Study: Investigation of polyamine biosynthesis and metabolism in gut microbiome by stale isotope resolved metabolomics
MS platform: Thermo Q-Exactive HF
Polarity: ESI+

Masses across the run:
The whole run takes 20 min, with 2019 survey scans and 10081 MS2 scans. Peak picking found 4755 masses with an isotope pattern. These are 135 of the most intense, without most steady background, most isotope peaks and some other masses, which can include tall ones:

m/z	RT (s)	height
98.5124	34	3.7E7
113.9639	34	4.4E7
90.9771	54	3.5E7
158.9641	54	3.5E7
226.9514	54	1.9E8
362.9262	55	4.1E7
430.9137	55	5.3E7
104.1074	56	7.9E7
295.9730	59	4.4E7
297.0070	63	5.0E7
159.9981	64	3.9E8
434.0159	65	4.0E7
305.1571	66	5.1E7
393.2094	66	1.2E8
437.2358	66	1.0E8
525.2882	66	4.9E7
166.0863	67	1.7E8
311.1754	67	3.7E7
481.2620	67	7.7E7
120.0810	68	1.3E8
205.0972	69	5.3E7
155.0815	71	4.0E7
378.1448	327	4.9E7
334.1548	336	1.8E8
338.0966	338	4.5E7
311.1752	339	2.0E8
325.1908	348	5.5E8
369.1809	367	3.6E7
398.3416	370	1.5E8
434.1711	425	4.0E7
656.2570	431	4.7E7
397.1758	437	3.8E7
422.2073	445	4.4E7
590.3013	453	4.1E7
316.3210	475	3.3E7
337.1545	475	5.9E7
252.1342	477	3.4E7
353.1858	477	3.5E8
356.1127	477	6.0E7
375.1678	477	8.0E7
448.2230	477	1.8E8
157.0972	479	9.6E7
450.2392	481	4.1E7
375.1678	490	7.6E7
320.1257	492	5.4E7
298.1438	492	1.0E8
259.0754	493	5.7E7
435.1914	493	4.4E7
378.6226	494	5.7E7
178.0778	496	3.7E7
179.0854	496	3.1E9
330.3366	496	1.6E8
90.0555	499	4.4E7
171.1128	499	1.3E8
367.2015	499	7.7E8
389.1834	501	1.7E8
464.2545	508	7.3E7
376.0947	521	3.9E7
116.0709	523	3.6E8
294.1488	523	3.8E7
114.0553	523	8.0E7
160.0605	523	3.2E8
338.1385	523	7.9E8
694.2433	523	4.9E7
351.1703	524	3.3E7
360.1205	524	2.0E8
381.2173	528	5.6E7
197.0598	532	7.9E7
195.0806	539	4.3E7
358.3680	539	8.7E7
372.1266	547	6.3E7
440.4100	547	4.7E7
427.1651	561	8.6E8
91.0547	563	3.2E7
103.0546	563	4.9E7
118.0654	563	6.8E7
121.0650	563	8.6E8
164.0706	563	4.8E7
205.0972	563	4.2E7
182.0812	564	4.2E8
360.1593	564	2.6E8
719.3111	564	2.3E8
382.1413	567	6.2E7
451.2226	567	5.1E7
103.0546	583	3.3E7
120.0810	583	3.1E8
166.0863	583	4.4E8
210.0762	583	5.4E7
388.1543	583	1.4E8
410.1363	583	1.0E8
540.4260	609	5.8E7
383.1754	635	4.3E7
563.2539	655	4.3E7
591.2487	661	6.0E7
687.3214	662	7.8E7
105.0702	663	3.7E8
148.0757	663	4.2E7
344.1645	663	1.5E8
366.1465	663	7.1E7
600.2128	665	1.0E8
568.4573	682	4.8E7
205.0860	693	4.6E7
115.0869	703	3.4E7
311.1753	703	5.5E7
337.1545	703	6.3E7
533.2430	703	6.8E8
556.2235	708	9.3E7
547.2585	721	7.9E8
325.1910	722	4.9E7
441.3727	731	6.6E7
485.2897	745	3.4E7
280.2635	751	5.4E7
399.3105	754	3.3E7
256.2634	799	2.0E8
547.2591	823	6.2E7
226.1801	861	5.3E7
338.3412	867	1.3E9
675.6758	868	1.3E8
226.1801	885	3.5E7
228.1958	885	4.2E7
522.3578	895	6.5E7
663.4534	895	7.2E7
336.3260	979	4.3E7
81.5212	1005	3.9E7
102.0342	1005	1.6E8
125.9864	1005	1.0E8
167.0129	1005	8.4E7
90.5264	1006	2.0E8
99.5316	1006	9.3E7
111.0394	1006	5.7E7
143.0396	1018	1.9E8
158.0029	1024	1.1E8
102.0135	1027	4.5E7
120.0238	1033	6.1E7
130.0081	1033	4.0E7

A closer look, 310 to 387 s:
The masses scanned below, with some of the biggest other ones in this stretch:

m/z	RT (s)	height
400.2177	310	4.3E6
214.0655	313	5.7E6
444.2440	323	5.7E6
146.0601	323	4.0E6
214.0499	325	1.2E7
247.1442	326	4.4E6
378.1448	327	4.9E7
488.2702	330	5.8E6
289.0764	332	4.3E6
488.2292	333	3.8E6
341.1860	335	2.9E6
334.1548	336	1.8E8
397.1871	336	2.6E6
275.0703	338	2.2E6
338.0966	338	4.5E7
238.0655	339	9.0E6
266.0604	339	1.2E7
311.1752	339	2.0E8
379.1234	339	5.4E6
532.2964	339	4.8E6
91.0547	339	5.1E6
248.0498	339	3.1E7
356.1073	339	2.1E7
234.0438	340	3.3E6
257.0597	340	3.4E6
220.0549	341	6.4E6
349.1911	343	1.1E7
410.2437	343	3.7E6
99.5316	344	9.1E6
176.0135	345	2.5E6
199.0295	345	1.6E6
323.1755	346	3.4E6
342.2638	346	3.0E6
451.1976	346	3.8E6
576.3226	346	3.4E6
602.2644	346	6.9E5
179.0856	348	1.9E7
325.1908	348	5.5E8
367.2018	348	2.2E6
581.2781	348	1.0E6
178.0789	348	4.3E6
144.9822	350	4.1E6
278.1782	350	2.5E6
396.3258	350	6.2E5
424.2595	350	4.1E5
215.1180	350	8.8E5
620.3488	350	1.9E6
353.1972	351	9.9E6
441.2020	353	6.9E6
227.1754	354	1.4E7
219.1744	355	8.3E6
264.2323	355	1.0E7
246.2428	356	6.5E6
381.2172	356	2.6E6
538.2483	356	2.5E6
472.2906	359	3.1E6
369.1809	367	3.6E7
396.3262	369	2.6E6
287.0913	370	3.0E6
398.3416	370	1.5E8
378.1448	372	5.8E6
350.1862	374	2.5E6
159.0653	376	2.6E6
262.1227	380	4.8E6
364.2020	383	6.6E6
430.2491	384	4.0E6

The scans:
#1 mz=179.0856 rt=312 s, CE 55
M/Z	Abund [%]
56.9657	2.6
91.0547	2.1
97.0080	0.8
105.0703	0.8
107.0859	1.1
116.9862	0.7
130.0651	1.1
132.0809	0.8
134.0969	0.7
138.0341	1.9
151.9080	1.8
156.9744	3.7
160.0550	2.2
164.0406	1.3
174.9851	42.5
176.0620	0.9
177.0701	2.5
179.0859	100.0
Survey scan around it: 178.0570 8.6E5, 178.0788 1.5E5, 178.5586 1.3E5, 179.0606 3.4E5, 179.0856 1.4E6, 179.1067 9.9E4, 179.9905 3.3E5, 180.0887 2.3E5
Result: Composition C14H11+; not identified further. May be an in-source fragment.

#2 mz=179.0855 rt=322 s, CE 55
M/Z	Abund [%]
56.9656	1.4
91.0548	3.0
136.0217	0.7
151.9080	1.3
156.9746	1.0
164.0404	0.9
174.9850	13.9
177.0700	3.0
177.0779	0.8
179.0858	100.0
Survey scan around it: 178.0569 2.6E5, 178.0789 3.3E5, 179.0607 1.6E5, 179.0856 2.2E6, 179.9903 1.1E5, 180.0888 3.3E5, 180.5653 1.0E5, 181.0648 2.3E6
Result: Composition C14H11+; not identified further. This scan alone may not settle the call.

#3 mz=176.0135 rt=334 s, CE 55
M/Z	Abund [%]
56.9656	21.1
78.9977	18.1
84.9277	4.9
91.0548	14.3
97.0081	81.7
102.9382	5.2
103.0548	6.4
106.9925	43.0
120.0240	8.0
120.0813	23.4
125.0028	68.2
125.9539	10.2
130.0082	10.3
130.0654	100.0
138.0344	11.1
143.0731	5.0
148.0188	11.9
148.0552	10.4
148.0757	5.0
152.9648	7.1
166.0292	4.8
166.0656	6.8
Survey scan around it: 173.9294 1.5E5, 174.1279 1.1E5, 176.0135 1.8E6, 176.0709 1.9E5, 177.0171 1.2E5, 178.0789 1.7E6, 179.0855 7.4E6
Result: Precursor loses CO to 148.0188, CH2O2 to 130.0082. Formula: undetermined. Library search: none.

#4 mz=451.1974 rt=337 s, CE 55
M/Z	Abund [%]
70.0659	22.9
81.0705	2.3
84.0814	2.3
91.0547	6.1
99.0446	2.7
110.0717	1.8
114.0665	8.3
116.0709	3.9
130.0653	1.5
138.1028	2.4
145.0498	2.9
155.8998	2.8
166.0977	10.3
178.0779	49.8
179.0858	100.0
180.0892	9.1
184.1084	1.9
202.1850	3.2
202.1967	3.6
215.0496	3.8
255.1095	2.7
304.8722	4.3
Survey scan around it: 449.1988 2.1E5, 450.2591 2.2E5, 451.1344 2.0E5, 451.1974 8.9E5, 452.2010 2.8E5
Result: Tentative composition C24H27N4O5+. Likely class: Fluorenes.
Annotated peaks: 179.0858 C14H11+ | 178.0779 C14H10+• | 166.0977 C8H12N3O+ | 114.0665 C4H8N3O+ | 91.0547 C7H7+ | 70.0659 C4H8N+

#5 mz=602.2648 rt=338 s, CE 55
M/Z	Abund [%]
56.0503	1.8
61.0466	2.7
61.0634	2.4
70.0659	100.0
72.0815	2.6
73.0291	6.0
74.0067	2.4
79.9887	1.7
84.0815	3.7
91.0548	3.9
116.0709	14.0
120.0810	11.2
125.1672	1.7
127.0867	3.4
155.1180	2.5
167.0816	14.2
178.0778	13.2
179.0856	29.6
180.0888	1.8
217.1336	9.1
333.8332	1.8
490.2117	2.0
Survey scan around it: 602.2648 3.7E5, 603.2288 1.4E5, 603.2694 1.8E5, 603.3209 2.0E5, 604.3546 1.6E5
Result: Tentative composition C29H40N5O7S+. This spectrum alone may not be enough to confirm it.
Possible structures for C29H39N5O7S [M+H]+ (probability): CSCCC(NC(=O)C1CCC(=O)N1)C(=O)N1CCCC1C(=O)NC(Cc1ccccc1)C(=O)N1CCCC1C(=O)O (in silico) 0.15 | something else 0.85
Annotated peaks: 217.1336 C13H17N2O+ | 167.0816 C8H11N2O2+ | 120.0810 C8H10N+ | 116.0709 C5H10NO2+ | 73.0291 C3H5O2+ | 70.0659 C4H8N+

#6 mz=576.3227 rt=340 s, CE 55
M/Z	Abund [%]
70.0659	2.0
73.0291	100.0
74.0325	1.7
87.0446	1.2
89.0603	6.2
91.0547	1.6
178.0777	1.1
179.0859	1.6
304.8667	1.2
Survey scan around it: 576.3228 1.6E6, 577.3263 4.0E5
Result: Formula candidates: C24H50NO14+, score 0.83. Top candidate: [M+NH4]+ of C24H46O14. Assuming C24H50NO14+: fragments: 89.0603 C4H9O2+, 73.0291 C3H5O2+. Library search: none.

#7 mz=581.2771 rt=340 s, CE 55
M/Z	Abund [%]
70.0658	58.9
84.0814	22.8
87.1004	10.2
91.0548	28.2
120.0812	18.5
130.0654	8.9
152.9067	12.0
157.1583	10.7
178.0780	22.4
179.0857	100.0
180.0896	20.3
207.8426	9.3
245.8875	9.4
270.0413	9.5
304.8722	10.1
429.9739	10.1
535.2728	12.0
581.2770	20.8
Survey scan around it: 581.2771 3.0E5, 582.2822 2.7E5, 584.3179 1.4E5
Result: Precursor loses CH2O2 to 535.2728. Low-mass fragments fit 130.0654 C9H8N+, 120.0812 C8H10N+, 91.0548 C7H7+, 84.0814 C5H10N+, 70.0658 C4H8N+. Often a marker: 120.0812 (phenylalanine immonium), 91.0548 (benzyl or tropylium), 84.0814 (lysine or pipecolate immonium); isomers are possible. Formula: undetermined. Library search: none.

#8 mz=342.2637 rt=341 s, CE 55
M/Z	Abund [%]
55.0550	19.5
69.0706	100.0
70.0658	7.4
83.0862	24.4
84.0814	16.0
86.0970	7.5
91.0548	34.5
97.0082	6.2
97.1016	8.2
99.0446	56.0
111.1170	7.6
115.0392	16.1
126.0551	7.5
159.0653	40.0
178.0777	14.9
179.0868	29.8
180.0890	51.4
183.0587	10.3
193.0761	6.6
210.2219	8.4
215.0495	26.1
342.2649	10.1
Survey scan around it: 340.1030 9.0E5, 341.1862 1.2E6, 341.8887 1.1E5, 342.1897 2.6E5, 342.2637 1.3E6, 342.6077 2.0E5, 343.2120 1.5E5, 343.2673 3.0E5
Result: Tentative composition C19H36NO4+.
Annotated peaks: 342.2649 C19H36NO4+ (precursor) | 210.2219 C14H28N+ loss of C5H8O4 | 159.0653 C7H11O4+ loss of C12H25N | 126.0551 C6H8NO2+ | 115.0392 C5H7O3+ | 111.1170 C8H15+ | 99.0446 C5H7O2+ | 97.1016 C7H13+ | 91.0548 C7H7+ | 86.0970 C5H12N+ | 84.0814 C5H10N+ | 83.0862 C6H11+ | 70.0658 C4H8N+ | 69.0706 C5H9+ | 55.0550 C4H7+

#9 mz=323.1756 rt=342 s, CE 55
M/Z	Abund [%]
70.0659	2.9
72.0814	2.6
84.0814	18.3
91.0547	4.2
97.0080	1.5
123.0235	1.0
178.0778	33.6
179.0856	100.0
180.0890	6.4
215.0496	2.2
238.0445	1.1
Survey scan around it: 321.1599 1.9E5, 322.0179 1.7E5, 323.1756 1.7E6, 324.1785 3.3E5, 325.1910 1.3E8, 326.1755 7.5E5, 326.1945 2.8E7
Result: Composition C20H23N2O2+; not identified further. Another ion of the same compound would help confirm this.
Annotated peaks: 179.0856 C14H11+ loss of C6H12N2O2 | 178.0778 C14H10+• | 91.0547 C7H7+ | 84.0814 C5H10N+

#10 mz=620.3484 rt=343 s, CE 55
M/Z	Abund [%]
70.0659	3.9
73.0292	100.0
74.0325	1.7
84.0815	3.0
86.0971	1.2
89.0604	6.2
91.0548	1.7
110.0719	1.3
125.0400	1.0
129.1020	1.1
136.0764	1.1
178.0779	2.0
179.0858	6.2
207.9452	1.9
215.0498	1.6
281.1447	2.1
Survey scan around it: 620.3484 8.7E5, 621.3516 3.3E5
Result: Low-mass fragments fit 89.0604 C4H9O2+, 73.0292 C3H5O2+. Formula candidates: C39H46N3O4+, score 0.47. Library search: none.

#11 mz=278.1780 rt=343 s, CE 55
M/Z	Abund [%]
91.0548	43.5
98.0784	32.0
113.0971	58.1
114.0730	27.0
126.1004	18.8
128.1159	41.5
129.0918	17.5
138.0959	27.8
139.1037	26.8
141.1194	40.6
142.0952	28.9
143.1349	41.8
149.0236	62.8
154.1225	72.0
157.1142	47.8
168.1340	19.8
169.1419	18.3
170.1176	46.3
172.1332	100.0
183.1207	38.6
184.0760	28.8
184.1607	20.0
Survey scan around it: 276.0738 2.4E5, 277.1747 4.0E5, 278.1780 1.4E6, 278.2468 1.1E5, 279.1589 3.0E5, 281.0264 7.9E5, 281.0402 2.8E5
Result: Low-mass fragments fit 129.0918 C7H13O2+. Formula: undetermined. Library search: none.

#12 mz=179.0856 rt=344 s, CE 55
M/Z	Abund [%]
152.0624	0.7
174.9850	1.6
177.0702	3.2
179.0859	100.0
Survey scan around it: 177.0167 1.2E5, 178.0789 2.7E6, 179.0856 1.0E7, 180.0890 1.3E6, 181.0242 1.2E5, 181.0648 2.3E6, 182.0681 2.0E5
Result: Composition C14H11+; not identified further. May be an in-source fragment.

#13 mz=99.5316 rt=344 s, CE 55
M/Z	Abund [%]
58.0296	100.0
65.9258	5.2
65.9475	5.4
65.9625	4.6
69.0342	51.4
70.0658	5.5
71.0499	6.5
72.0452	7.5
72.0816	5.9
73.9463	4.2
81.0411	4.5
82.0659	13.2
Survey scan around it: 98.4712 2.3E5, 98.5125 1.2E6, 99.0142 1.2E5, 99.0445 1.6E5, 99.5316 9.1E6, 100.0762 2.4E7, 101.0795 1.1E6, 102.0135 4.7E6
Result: Formula: undetermined. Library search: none. The spectrum may be mixed.

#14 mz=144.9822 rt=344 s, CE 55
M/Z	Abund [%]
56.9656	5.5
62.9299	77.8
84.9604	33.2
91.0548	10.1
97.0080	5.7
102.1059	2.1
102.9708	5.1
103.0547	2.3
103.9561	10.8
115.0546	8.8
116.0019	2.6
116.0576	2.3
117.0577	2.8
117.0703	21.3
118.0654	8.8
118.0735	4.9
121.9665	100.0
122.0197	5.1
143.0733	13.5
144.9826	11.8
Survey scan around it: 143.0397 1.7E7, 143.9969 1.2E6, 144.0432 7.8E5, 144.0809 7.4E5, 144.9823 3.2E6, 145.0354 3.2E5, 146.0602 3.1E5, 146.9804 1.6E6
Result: Reads as inorganic or metal-containing ion.

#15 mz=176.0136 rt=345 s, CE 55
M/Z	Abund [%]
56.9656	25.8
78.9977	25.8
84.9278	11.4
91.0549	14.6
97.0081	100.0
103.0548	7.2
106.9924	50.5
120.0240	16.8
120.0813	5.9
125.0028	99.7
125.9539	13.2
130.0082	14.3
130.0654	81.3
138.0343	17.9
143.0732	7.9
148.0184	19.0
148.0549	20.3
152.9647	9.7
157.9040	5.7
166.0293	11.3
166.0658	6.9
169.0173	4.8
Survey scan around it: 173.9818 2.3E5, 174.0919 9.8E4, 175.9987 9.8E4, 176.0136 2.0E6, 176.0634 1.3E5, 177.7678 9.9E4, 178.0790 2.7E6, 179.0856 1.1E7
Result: Precursor loses CO to 148.0184, CH2O2 to 130.0082. Formula: undetermined. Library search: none.

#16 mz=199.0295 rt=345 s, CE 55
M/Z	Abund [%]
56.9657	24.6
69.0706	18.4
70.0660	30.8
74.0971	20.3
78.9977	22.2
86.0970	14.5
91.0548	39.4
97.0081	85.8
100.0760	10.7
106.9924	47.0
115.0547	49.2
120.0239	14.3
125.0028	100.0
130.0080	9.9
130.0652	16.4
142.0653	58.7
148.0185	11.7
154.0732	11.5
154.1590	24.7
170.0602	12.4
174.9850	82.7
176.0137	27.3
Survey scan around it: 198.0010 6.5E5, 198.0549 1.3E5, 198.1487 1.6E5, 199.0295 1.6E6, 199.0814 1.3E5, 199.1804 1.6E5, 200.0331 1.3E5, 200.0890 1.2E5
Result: Formula: undetermined. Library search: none.

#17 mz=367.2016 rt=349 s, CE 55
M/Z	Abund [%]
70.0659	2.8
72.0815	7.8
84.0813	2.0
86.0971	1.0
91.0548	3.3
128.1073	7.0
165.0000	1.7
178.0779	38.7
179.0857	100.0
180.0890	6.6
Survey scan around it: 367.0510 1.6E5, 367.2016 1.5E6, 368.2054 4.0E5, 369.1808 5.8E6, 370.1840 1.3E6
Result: Likely formula C22H26N2O3 ([M+H]+, ion C22H27N2O3+). Likely class: Fluorenes.
Possible structures for C22H26N2O3 [M+H]+ (probability): CCC(=O)NCCCCNC(=O)OCC1c2ccccc2-c2ccccc21 (in silico) 0.20 | something else 0.80
Annotated peaks: 179.0857 C14H11+ loss of C8H16N2O3 | 178.0779 C14H10+• | 128.1073 C7H14NO+ | 72.0815 C4H10N+

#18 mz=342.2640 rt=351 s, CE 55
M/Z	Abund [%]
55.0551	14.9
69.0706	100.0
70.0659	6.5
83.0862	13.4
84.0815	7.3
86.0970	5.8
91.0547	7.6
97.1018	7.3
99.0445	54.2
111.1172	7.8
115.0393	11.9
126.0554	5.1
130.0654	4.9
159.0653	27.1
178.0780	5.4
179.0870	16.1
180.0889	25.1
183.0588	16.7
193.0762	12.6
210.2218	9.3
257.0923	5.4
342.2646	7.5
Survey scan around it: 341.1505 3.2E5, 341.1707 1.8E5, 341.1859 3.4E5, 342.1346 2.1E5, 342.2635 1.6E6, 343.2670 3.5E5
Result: Tentative composition C19H36NO4+.
Annotated peaks: 342.2646 C19H36NO4+ (precursor) | 210.2218 C14H28N+ loss of C5H8O4 | 159.0653 C7H11O4+ loss of C12H25N | 130.0654 C9H8N+ | 126.0554 C6H8NO2+ | 115.0393 C5H7O3+ | 111.1172 C8H15+ | 99.0445 C5H7O2+ | 97.1018 C7H13+ | 91.0547 C7H7+ | 86.0970 C5H12N+ | 84.0815 C5H10N+ | 83.0862 C6H11+ | 70.0659 C4H8N+ | 69.0706 C5H9+ | 55.0551 C4H7+

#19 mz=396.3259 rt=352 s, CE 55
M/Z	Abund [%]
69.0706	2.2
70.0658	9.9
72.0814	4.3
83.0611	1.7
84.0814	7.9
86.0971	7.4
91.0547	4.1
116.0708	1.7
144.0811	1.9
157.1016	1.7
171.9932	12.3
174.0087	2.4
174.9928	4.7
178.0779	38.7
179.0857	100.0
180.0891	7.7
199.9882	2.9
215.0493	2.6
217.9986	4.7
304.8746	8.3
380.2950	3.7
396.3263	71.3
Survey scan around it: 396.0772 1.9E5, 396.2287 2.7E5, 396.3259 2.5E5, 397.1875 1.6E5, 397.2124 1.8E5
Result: Formula candidates: C27H42NO+, score 0.73. Top candidate: [M+H]+ of C27H41NO. Assuming C27H42NO+: fragment formulas: 179.0857 C14H11+, 91.0547 C7H7+, 86.0971 C5H12N+, 84.0814 C5H10N+, 72.0814 C4H10N+, 70.0658 C4H8N+. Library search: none. The spectrum may be mixed.

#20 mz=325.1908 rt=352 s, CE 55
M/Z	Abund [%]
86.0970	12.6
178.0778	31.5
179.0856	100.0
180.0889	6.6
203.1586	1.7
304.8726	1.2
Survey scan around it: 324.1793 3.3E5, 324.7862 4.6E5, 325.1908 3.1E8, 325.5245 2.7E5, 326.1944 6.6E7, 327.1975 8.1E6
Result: Composition C20H25N2O2+; not identified further. Likely class: Fluorenes.
Annotated peaks: 179.0856 C14H11+ loss of C6H14N2O2 | 178.0778 C14H10+• | 86.0970 C5H12N+

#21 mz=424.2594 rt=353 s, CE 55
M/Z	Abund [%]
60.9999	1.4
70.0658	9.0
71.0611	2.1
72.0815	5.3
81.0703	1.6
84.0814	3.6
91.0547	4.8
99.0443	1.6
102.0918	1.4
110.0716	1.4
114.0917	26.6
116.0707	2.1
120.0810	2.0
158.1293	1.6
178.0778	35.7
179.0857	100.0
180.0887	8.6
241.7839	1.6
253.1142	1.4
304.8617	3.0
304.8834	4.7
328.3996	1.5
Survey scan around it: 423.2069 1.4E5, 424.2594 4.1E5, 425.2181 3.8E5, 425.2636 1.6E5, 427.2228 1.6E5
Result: Formula candidates: C25H34N3O3+, score 0.79. Top candidate: [M+H]+ of C25H33N3O3. Assuming C25H34N3O3+: fragments: 179.0857 C14H11+, 114.0917 C6H12NO+, 91.0547 C7H7+, 72.0815 C4H10N+, 70.0658 C4H8N+. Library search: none.

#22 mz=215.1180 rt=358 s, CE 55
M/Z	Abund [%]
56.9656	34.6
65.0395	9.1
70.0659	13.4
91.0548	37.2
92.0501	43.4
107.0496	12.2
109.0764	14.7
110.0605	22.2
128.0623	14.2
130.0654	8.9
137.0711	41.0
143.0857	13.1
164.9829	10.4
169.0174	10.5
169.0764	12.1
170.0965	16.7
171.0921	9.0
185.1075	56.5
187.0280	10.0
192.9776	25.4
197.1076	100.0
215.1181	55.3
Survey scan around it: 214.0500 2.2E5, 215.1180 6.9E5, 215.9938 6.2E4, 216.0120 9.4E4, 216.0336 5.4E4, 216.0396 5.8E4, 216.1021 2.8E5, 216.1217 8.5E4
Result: Tentative composition C13H15N2O+.
Annotated peaks: 215.1181 C13H15N2O+ (precursor) | 197.1076 C13H13N2+ loss of H2O | 185.1075 C12H13N2+ loss of CH2O | 171.0921 C11H11N2+ loss of C2H4O | 170.0965 C12H12N+ loss of CH3NO | 169.0764 C11H9N2+ loss of C2H6O | 143.0857 C11H11+ loss of C2H4N2O | 137.0711 C7H9N2O+ loss of C6H6 | 130.0654 C9H8N+ loss of C4H7NO | 128.0623 C10H8+• | 110.0605 C6H8NO+ loss of C7H7N | 109.0764 C6H9N2+ loss of C7H6O | 107.0496 C7H7O+ loss of C6H8N2 | 92.0501 C6H6N+ loss of C7H9NO | 91.0548 C7H7+ loss of C6H8N2O | 70.0659 C4H8N+ loss of C9H7NO | 65.0395 C5H5+ loss of C8H10N2O

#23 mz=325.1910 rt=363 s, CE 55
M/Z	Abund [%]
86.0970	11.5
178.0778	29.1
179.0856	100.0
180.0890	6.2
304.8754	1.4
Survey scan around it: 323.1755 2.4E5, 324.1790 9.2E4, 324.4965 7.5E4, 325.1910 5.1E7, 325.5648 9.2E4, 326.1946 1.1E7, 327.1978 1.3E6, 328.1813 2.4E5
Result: Composition C20H25N2O2+; not identified further. Likely class: Fluorenes.
Annotated peaks: 179.0856 C14H11+ loss of C6H14N2O2 | 178.0778 C14H10+• | 86.0970 C5H12N+

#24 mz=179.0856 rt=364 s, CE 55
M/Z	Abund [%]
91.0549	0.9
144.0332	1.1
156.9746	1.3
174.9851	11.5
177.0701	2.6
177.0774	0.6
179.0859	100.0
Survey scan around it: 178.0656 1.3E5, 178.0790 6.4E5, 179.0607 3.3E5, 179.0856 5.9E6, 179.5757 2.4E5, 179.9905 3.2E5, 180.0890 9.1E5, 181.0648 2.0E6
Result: Composition C14H11+; not identified further. This scan alone may not settle the call.

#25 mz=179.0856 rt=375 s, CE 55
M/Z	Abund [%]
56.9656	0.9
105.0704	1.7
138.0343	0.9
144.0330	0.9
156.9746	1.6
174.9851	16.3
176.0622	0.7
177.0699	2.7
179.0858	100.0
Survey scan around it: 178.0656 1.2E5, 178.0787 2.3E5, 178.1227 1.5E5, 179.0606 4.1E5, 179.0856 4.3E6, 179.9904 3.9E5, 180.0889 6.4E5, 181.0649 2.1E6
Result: Composition C14H11+; not identified further. May be an in-source fragment.

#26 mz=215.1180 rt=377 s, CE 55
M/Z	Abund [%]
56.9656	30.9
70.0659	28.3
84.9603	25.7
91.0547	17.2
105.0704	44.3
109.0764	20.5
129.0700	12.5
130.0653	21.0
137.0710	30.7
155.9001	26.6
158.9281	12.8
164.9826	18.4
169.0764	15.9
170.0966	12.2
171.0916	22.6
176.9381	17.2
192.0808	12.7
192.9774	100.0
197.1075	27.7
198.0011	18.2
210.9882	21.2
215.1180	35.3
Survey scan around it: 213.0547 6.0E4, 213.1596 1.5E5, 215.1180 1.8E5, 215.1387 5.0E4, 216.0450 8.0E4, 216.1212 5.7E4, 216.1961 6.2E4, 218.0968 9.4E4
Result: Tentative composition C13H15N2O+. This spectrum alone may not be enough to confirm it.

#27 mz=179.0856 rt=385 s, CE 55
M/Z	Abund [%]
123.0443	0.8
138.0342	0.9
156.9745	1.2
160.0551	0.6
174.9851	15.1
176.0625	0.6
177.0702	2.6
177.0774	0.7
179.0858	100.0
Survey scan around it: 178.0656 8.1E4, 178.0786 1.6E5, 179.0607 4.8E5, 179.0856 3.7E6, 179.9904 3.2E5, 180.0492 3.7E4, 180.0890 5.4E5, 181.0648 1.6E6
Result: Tentative composition C14H11+. May be an in-source fragment.

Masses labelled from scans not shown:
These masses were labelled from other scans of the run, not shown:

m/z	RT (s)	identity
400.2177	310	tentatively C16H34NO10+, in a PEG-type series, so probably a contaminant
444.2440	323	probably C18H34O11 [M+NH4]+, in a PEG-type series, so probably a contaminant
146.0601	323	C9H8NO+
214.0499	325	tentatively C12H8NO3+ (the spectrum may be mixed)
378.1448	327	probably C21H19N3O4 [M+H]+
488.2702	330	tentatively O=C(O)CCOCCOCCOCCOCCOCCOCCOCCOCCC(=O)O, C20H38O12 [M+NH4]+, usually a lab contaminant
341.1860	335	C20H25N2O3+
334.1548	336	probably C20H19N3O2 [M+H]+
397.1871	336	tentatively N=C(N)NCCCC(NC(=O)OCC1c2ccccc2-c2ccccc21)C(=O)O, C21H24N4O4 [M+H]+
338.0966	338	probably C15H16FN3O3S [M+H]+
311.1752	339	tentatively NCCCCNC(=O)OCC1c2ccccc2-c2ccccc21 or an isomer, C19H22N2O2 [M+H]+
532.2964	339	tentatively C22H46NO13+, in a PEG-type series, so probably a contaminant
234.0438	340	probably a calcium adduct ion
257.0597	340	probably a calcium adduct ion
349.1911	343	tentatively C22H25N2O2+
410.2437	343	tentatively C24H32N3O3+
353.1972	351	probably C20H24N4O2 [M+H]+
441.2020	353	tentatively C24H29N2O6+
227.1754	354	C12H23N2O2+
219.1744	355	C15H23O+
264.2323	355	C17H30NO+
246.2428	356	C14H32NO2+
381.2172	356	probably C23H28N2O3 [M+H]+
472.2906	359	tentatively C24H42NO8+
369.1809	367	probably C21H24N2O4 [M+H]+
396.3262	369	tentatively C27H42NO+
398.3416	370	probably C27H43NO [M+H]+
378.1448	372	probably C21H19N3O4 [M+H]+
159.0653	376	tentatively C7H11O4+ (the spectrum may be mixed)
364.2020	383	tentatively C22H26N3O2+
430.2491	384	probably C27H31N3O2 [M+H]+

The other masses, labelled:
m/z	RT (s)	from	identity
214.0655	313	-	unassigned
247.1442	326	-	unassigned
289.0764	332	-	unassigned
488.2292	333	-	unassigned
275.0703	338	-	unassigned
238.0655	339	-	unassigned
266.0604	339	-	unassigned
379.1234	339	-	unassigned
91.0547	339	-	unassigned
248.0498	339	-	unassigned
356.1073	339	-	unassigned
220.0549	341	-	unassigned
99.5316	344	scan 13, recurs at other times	unassigned (perhaps background, or a peak's tail)
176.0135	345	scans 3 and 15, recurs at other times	unassigned (perhaps background, or a peak's tail)
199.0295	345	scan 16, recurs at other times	unassigned (perhaps background, or a peak's tail)
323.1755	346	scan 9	probably C20H23N2O2+
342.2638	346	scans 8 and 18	tentatively C19H36NO4+
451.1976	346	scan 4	tentatively C24H27N4O5+
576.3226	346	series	likely a PEG-type polymer or detergent, one of a series with steps of C2H4O
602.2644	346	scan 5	tentatively C29H40N5O7S+
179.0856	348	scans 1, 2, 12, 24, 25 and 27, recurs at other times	probably C14H11+ (perhaps background, or a peak's tail)
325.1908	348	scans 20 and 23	C20H25N2O2+
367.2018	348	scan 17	probably C22H26N2O3 [M+H]+
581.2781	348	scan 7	unassigned
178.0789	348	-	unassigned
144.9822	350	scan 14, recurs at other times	probably an inorganic or metal-containing ion (perhaps background, or a peak's tail)
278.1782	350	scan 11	unassigned
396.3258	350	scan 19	unassigned
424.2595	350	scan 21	unassigned
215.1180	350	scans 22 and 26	tentatively C13H15N2O+
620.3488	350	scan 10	unassigned
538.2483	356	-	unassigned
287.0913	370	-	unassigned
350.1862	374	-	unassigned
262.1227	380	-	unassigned